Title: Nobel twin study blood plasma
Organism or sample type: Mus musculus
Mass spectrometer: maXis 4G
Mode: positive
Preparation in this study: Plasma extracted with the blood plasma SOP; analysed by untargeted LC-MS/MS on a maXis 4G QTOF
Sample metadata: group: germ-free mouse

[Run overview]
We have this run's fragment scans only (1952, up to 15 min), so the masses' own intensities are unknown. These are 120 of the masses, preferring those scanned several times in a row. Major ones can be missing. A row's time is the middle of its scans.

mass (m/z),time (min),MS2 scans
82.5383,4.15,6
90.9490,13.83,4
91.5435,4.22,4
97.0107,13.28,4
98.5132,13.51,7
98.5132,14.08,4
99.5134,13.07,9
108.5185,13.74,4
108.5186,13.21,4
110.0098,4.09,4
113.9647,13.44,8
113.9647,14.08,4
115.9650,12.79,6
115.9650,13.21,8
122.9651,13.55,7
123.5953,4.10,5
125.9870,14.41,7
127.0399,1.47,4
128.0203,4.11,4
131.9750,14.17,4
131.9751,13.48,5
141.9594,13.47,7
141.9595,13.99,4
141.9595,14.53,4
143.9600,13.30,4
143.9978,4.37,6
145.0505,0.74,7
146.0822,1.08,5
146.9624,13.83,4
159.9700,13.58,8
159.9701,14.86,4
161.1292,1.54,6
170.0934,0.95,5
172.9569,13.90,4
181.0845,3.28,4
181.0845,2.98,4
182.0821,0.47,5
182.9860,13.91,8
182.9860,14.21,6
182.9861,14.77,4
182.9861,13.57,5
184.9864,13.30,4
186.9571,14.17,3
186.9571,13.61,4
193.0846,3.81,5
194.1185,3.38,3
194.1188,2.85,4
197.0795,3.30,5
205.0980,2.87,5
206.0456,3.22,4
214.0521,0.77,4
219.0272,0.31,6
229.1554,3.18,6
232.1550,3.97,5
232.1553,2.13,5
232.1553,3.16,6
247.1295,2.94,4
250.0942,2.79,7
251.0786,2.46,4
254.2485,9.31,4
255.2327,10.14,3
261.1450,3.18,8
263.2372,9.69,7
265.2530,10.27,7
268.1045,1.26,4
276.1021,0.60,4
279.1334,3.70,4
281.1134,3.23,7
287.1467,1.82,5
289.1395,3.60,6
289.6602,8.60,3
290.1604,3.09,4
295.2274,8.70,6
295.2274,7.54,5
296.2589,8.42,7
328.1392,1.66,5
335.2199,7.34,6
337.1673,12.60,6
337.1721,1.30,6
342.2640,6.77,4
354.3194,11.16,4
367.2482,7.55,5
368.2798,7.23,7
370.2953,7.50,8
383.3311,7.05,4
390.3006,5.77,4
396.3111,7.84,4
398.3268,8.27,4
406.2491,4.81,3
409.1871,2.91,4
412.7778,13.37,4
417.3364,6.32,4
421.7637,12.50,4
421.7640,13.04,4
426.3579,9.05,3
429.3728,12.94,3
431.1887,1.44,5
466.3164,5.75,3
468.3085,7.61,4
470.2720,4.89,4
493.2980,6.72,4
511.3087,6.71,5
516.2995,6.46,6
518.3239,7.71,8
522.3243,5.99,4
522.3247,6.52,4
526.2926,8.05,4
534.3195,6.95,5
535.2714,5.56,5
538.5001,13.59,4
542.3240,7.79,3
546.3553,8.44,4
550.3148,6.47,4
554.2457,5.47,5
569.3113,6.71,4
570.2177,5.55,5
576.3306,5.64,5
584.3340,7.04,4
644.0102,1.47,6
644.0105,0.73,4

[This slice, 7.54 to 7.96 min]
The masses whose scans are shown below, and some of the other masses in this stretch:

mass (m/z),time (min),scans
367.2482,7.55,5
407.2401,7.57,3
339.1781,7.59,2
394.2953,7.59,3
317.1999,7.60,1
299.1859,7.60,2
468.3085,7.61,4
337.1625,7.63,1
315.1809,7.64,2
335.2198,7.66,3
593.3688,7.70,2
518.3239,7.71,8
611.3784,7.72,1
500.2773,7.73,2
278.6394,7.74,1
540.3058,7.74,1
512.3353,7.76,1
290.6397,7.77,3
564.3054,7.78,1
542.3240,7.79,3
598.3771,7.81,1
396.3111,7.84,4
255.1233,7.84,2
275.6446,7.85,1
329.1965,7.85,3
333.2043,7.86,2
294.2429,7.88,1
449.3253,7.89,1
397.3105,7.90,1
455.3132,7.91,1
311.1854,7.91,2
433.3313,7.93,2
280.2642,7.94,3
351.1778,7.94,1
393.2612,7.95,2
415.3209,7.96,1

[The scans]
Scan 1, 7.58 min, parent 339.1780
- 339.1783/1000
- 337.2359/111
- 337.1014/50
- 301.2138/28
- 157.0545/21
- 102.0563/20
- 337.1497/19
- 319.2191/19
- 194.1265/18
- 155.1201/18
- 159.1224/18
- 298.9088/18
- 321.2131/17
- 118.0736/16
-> Best ion formula, uncertain: C16H28NaO6+. Another ion of the same compound would help confirm this.

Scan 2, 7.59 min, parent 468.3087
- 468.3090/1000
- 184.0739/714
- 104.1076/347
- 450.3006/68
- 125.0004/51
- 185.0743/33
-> lysophosphatidylcholine; LPC 14:0; C22H46NO7P; [M+H]+. The spectrum gives chain length, not branching or attachment site.
Fragment ions:
  468.3090: C22H47NO7P+ (precursor)
  450.3006: C22H45NO6P+ (H2O lost)
  184.0739: C5H15NO4P+
  125.0004: C2H6O4P+
  104.1076: C5H14NO+

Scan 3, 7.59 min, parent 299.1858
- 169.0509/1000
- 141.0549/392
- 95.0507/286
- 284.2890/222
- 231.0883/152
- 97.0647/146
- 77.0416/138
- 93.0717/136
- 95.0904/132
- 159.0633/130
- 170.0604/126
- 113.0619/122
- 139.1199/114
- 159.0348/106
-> Tentatively Artemether, COC1OC2OC3(C)CCC4C(C)CCC(C1C)C24OO3 (C16H26O5, [M+H]+).
Chance of each structure for C16H26O5 [M+H]+:
  Artemether, COC1OC2OC3(C)CCC4C(C)CCC(C1C)C24OO3: 0.50
  dibutyl 7-oxabicyclo[2.2.1]heptane-2,3-dicarboxylate, CCCCOC(=O)C1C2CCC(O2)C1C(=O)OCCCC: 0.10
  dibutyl 7-oxabicyclo[4.1.0]heptane-2,3-dicarboxylate, CCCCOC(=O)C1CCC2OC2C1C(=O)OCCCC: 0.05
  none of these: 0.35
Fragment ions:
  169.0509: C8H9O4+
  141.0549: C7H9O3+
  97.0647: C6H9O+
  95.0507: C6H7O+

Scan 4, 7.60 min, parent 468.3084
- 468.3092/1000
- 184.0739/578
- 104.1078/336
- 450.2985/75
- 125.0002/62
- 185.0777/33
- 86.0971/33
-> [M+H]+ of LPC 14:0, C22H46NO7P (rule-based lipid annotation).
Fragment ions:
  468.3092: C22H47NO7P+ (precursor)
  184.0739: C5H15NO4P+
  125.0002: C2H6O4P+
  104.1078: C5H14NO+
  86.0971: C5H12N+

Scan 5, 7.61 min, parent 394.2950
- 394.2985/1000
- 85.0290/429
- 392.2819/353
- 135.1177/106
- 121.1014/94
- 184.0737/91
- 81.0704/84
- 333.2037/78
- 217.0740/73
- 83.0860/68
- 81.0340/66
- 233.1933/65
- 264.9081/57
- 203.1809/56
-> Best ion formula, uncertain: C23H40NO4+.
Fragment ions:
  394.2985: C23H40NO4+ (precursor)
  203.1809: C15H23+
  135.1177: C10H15+
  121.1014: C9H13+
  85.0290: C4H5O2+
  83.0860: C6H11+
  81.0704: C6H9+
  81.0340: C5H5O+

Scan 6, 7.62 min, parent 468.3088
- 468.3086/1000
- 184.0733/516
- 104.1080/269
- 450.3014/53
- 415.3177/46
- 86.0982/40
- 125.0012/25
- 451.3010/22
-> [M+H]+ of LPC 14:0, C22H46NO7P (rule-based lipid annotation). The spectrum gives chain length, not branching or attachment site.
Fragment ions:
  468.3086: C22H47NO7P+ (precursor)
  450.3014: C22H45NO6P+ (H2O lost)
  125.0012: C2H6O4P+
  104.1080: C5H14NO+

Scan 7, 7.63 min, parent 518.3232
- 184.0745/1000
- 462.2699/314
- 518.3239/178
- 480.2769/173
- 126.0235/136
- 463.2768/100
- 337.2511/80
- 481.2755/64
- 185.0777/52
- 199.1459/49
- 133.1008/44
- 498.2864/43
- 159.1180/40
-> Tentatively the lipid LPC 18:3 (C26H48NO7P, [M+H]+).
Fragment ions:
  518.3239: C26H49NO7P+ (precursor)
  337.2511: C17H38O4P+
  184.0745: C5H15NO4P+
  159.1180: C12H15+

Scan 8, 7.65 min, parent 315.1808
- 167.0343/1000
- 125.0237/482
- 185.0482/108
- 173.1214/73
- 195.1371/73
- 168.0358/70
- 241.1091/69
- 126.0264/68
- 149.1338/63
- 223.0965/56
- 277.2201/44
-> Ranked ion formulas (unconfirmed): C16H27O6+, score 0.90. If right, neutral C16H26O6, [M+H]+. If C16H27O6+: peaks explained: 241.1091 C12H17O5+, 167.0343 C8H7O4+, 149.1338 C11H17+, 125.0237 C6H5O3+. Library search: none.

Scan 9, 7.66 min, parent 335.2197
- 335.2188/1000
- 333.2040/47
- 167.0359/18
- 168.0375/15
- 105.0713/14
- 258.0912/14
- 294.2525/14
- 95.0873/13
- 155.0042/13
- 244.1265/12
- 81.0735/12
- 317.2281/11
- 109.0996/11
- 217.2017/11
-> By mass alone: 105.0713 C8H9+. No confident formula. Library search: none.

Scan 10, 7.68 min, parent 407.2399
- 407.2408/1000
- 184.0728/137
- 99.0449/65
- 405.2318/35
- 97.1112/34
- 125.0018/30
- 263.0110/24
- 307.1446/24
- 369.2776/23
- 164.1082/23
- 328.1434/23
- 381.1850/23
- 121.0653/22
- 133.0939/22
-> By mass alone: 164.1082 C10H14NO+, 99.0449 C5H7O2+. No confident formula. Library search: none.

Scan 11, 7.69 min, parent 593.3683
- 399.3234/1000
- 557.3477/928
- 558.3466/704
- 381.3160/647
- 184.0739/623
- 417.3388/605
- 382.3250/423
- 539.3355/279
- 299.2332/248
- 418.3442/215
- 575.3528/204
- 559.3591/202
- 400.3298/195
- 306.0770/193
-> Losses from the precursor: C6H8O6 to 417.3388. No confident formula. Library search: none.

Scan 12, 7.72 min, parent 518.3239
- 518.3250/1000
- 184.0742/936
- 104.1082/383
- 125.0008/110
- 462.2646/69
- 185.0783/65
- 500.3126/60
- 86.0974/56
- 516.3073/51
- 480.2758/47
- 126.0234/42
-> Level 3: LPC 18:3 | C26H48NO7P | [M+H]+.
Fragment ions:
  518.3250: C26H49NO7P+ (precursor)
  462.2646: C22H41NO7P+ (C4H8 lost)
  184.0742: C5H15NO4P+
  125.0008: C2H6O4P+
  104.1082: C5H14NO+
  86.0974: C5H12N+

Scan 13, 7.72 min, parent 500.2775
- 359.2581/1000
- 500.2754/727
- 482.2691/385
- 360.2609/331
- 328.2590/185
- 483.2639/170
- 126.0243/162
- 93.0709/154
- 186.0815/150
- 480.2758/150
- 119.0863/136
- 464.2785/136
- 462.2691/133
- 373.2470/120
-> Level 4: C25H43NO7P+.
Fragment ions:
  500.2754: C25H43NO7P+ (precursor)
  482.2691: C25H41NO6P+ (H2O lost)
  119.0863: C9H11+
  93.0709: C7H9+

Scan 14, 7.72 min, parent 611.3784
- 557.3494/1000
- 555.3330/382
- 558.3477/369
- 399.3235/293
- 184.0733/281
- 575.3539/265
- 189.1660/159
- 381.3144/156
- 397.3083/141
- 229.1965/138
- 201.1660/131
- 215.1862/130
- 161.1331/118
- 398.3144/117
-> Losses from the precursor: 3 H2O to 557.3494. By mass alone: 161.1331 C12H17+. No confident formula. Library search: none.

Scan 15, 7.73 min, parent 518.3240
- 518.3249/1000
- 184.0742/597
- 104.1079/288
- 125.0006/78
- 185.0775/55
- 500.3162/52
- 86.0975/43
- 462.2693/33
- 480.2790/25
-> Level 3: LPC 18:3 | C26H48NO7P | [M+H]+.
Fragment ions:
  518.3249: C26H49NO7P+ (precursor)
  500.3162: C26H47NO6P+ (H2O lost)
  184.0742: C5H15NO4P+
  125.0006: C2H6O4P+
  104.1079: C5H14NO+
  86.0975: C5H12N+

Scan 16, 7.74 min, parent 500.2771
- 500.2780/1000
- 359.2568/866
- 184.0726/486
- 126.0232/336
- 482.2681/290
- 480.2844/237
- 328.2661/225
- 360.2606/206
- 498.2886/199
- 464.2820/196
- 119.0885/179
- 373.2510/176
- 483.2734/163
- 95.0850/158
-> Best ion formula, uncertain: C25H43NO7P+.

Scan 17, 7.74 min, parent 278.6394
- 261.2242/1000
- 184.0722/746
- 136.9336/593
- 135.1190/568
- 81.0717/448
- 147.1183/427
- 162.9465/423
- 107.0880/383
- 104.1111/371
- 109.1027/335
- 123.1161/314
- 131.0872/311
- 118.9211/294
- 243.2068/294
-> No confident formula. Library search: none.

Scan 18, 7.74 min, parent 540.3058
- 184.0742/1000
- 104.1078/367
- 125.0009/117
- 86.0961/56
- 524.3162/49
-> Appears at about the same time as scan 12, and together they fit one molecule, C26H48NO7P, as [M+H]+ there and [M+Na]+ here. So this ion is probably C26H48NNaO7P+.
Fragment ions:
  104.1078: C5H14NO+
  86.0961: C5H12N+

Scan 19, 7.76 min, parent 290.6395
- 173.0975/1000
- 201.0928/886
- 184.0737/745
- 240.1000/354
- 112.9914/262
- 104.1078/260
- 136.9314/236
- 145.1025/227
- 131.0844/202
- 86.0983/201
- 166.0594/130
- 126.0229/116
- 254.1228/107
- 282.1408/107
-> No confident formula. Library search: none.

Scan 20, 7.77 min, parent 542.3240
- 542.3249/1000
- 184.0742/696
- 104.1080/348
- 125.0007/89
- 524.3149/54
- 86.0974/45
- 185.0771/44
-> lysophosphatidylcholine; LPC 20:5; C28H48NO7P; [M+H]+. The chain is known only by its carbons and double bonds.
Fragment ions:
  542.3249: C28H49NO7P+ (precursor)
  524.3149: C28H47NO6P+ (H2O lost)
  184.0742: C5H15NO4P+
  125.0007: C2H6O4P+
  104.1080: C5H14NO+
  86.0974: C5H12N+

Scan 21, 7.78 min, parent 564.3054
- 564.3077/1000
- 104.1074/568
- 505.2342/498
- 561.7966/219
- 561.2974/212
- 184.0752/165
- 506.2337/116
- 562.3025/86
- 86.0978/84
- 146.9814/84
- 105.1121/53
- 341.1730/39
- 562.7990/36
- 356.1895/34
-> Comes out with scan 20, and together they fit one molecule, C28H48NO7P, as [M+H]+ there and [M+Na]+ here. Tentatively the lipid LPC 20:5 (C28H48NO7P, [M+Na]+).
Fragment ions:
  506.2337: C24H38NNaO7P+ (C4H10 lost)
  505.2342: C25H39NaO7P+ (C3H9N lost)
  104.1074: C5H14NO+
  86.0978: C5H12N+

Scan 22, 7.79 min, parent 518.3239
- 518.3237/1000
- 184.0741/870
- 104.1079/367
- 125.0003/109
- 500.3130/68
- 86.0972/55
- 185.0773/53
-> Lipid: LPC 18:3 (C26H48NO7P, [M+H]+). Double-bond position and branching are not determined.
Fragment ions:
  518.3237: C26H49NO7P+ (precursor)
  184.0741: C5H15NO4P+
  125.0003: C2H6O4P+
  104.1079: C5H14NO+
  86.0972: C5H12N+

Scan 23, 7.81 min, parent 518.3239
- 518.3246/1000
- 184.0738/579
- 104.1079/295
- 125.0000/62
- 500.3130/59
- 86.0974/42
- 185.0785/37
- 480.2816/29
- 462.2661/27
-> lysophosphatidylcholine; LPC 18:3; C26H48NO7P; [M+H]+. The chain is known only by its carbons and double bonds.
Fragment ions:
  518.3246: C26H49NO7P+ (precursor)
  462.2661: C22H41NO7P+ (C4H8 lost)
  184.0738: C5H15NO4P+
  125.0000: C2H6O4P+
  104.1079: C5H14NO+
  86.0974: C5H12N+

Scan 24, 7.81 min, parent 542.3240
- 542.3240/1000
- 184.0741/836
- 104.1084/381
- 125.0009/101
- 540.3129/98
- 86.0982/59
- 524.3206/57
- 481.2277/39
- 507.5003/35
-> Lipid: LPC 20:5 (C28H48NO7P, [M+H]+). The chain is known only by its carbons and double bonds.
Fragment ions:
  542.3240: C28H49NO7P+ (precursor)
  184.0741: C5H15NO4P+
  125.0009: C2H6O4P+
  104.1084: C5H14NO+

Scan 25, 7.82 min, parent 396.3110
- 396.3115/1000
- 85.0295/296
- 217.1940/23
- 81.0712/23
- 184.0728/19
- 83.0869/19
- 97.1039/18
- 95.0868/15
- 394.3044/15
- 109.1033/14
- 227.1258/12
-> acylcarnitine; CAR 16:2; C23H41NO4; [M+H]+. Double-bond position and branching are not determined.
Fragment ions:
  396.3115: C23H42NO4+ (precursor)
  95.0868: C7H11+
  85.0295: C4H5O2+
  83.0869: C6H11+
  81.0712: C6H9+

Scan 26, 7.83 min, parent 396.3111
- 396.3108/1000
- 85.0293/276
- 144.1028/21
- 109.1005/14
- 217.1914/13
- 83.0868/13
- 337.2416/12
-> acylcarnitine; CAR 16:2; C23H41NO4; [M+H]+. Double-bond position and branching are not determined.
Fragment ions:
  396.3108: C23H42NO4+ (precursor)
  144.1028: C7H14NO2+
  85.0293: C4H5O2+
  83.0868: C6H11+

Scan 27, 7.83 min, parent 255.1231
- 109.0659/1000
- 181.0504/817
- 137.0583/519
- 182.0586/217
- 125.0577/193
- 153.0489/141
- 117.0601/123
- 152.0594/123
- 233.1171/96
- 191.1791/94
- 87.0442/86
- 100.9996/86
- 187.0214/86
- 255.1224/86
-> Best ion formula, uncertain: C13H19O5+.
Fragment ions:
  255.1224: C13H19O5+ (precursor)
  182.0586: C9H10O4+•
  181.0504: C9H9O4+ (C4H10O lost)
  109.0659: C7H9O+
  87.0442: C4H7O2+

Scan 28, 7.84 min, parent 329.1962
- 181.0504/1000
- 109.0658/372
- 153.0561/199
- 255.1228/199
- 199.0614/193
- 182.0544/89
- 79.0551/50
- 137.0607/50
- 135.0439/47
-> Likely formula C17H28O6 ([M+H]+, ion C17H29O6+).
Chance of each structure for C17H28O6 [M+H]+:
  2,3-bis(butoxycarbonyl)cyclohexane-1-carboxylic acid, CCCCOC(=O)C1CCCC(C(=O)O)C1C(=O)OCCCC: 0.15
  3,5-bis(butoxycarbonyl)cyclohexane-1-carboxylic acid, CCCCOC(=O)C1CC(C(=O)O)CC(C(=O)OCCCC)C1: 0.08
  3,4-bis(butoxycarbonyl)cyclohexane-1-carboxylic acid, CCCCOC(=O)C1CCC(C(=O)O)CC1C(=O)OCCCC: 0.06
  CC(C)COC(=O)C1CCCC(C(=O)O)C1C(=O)OCC(C)C: 0.06
  2,6-bis(butoxycarbonyl)cyclohexane-1-carboxylic acid, CCCCOC(=O)C1CCCC(C(=O)OCCCC)C1C(=O)O: 0.04
  none of these: 0.61
Fragment ions:
  199.0614: C9H11O5+
  181.0504: C9H9O4+
  153.0561: C8H9O3+
  137.0607: C8H9O2+
  109.0658: C7H9O+
  79.0551: C6H7+

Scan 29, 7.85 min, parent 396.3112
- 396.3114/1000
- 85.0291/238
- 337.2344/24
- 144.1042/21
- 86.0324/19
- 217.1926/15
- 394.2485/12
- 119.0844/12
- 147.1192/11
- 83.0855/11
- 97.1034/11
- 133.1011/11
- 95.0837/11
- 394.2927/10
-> The ion is C23H42NO4+. Class: Fatty Acyls.
Fragment ions:
  396.3114: C23H42NO4+ (precursor)
  133.1011: C10H13+
  85.0291: C4H5O2+
  83.0855: C6H11+

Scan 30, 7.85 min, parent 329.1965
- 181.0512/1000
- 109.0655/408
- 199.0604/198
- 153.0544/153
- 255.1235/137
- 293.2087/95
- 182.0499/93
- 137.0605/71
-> Likely formula C17H28O6 ([M+H]+, ion C17H29O6+).
Chance of each structure for C17H28O6 [M+H]+:
  2,3-bis(butoxycarbonyl)cyclohexane-1-carboxylic acid, CCCCOC(=O)C1CCCC(C(=O)O)C1C(=O)OCCCC: 0.15
  3,5-bis(butoxycarbonyl)cyclohexane-1-carboxylic acid, CCCCOC(=O)C1CC(C(=O)O)CC(C(=O)OCCCC)C1: 0.08
  3,4-bis(butoxycarbonyl)cyclohexane-1-carboxylic acid, CCCCOC(=O)C1CCC(C(=O)O)CC1C(=O)OCCCC: 0.06
  CC(C)COC(=O)C1CCCC(C(=O)O)C1C(=O)OCC(C)C: 0.06
  2,6-bis(butoxycarbonyl)cyclohexane-1-carboxylic acid, CCCCOC(=O)C1CCCC(C(=O)OCCCC)C1C(=O)O: 0.04
  none of these: 0.61
Fragment ions:
  255.1235: C13H19O5+ (C4H10O lost)
  181.0512: C9H9O4+
  137.0605: C8H9O2+
  109.0655: C7H9O+

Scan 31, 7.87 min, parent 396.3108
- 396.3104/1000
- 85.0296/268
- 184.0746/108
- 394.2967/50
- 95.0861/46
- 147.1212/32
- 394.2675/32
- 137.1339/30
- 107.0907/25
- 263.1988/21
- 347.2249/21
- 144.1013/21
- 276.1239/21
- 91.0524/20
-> By mass alone: 137.1339 C10H17+, 95.0861 C7H11+, 85.0296 C4H5O2+. No confident formula. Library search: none.

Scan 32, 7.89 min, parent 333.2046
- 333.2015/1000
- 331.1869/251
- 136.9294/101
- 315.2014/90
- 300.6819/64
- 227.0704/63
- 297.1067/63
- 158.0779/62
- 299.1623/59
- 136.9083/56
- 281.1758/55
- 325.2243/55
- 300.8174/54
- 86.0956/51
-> No confident formula. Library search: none.

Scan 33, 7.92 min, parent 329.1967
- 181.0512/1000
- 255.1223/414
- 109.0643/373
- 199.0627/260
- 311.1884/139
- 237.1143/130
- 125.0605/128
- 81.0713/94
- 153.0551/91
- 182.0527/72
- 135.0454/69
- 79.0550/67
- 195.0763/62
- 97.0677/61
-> Best ion formula, uncertain: C17H29O6+. Another ion of the same compound would help confirm this.
Fragment ions:
  311.1884: C17H27O5+ (H2O lost)
  181.0512: C9H9O4+
  153.0551: C8H9O3+
  135.0454: C8H7O2+
  125.0605: C7H9O2+
  81.0713: C6H9+
  79.0550: C6H7+

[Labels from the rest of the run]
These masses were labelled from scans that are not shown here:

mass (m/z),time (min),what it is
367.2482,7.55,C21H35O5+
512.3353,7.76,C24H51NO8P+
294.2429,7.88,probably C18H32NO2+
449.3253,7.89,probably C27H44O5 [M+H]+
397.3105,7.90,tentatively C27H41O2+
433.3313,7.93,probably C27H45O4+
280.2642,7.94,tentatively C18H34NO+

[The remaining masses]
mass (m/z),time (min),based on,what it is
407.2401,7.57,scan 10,no label
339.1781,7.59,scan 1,tentatively C16H28NaO6+
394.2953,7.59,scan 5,tentatively C23H40NO4+
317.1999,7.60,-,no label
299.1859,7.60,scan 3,"tentatively Artemether, C16H26O5 [M+H]+"
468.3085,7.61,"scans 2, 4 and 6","LPC 14:0, C22H46NO7P [M+H]+"
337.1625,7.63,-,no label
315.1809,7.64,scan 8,no label
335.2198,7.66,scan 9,no label
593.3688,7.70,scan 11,no label
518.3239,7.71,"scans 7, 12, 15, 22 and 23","LPC 18:3, C26H48NO7P [M+H]+"
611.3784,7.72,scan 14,no label
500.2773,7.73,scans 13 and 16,C25H43NO7P+
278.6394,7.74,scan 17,no label
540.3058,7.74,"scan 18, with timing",probably [M+Na]+ of the molecule that gives 518.3239 (LPC 18:3)
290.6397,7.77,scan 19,no label
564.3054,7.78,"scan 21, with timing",probably [M+Na]+ of the molecule that gives 542.3240 (LPC 20:5)
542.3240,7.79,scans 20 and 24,"LPC 20:5, C28H48NO7P [M+H]+"
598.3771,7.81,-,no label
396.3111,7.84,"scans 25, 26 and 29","CAR 16:2, C23H41NO4 [M+H]+"
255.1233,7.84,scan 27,tentatively C13H19O5+
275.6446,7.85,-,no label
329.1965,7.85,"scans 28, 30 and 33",probably C17H28O6 [M+H]+
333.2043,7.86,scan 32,no label
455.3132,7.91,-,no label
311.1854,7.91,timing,probably [M+H-H2O]+ of the molecule that gives 329.1965 (C17H28O6)
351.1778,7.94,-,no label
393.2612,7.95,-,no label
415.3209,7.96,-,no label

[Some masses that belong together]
- At 7.71 min, 2 masses probably come from one molecule, LPC 18:3 (C26H48NO7P): 518.3239 [M+H]+ and 540.3058 [M+Na]+.
- At 7.79 min, 2 masses probably come from one molecule, LPC 20:5 (C28H48NO7P): 542.3240 [M+H]+ and 564.3054 [M+Na]+.
- At 7.85 min, 2 masses probably come from one molecule, C17H28O6: 329.1965 [M+H]+ and 311.1854 [M+H-H2O]+.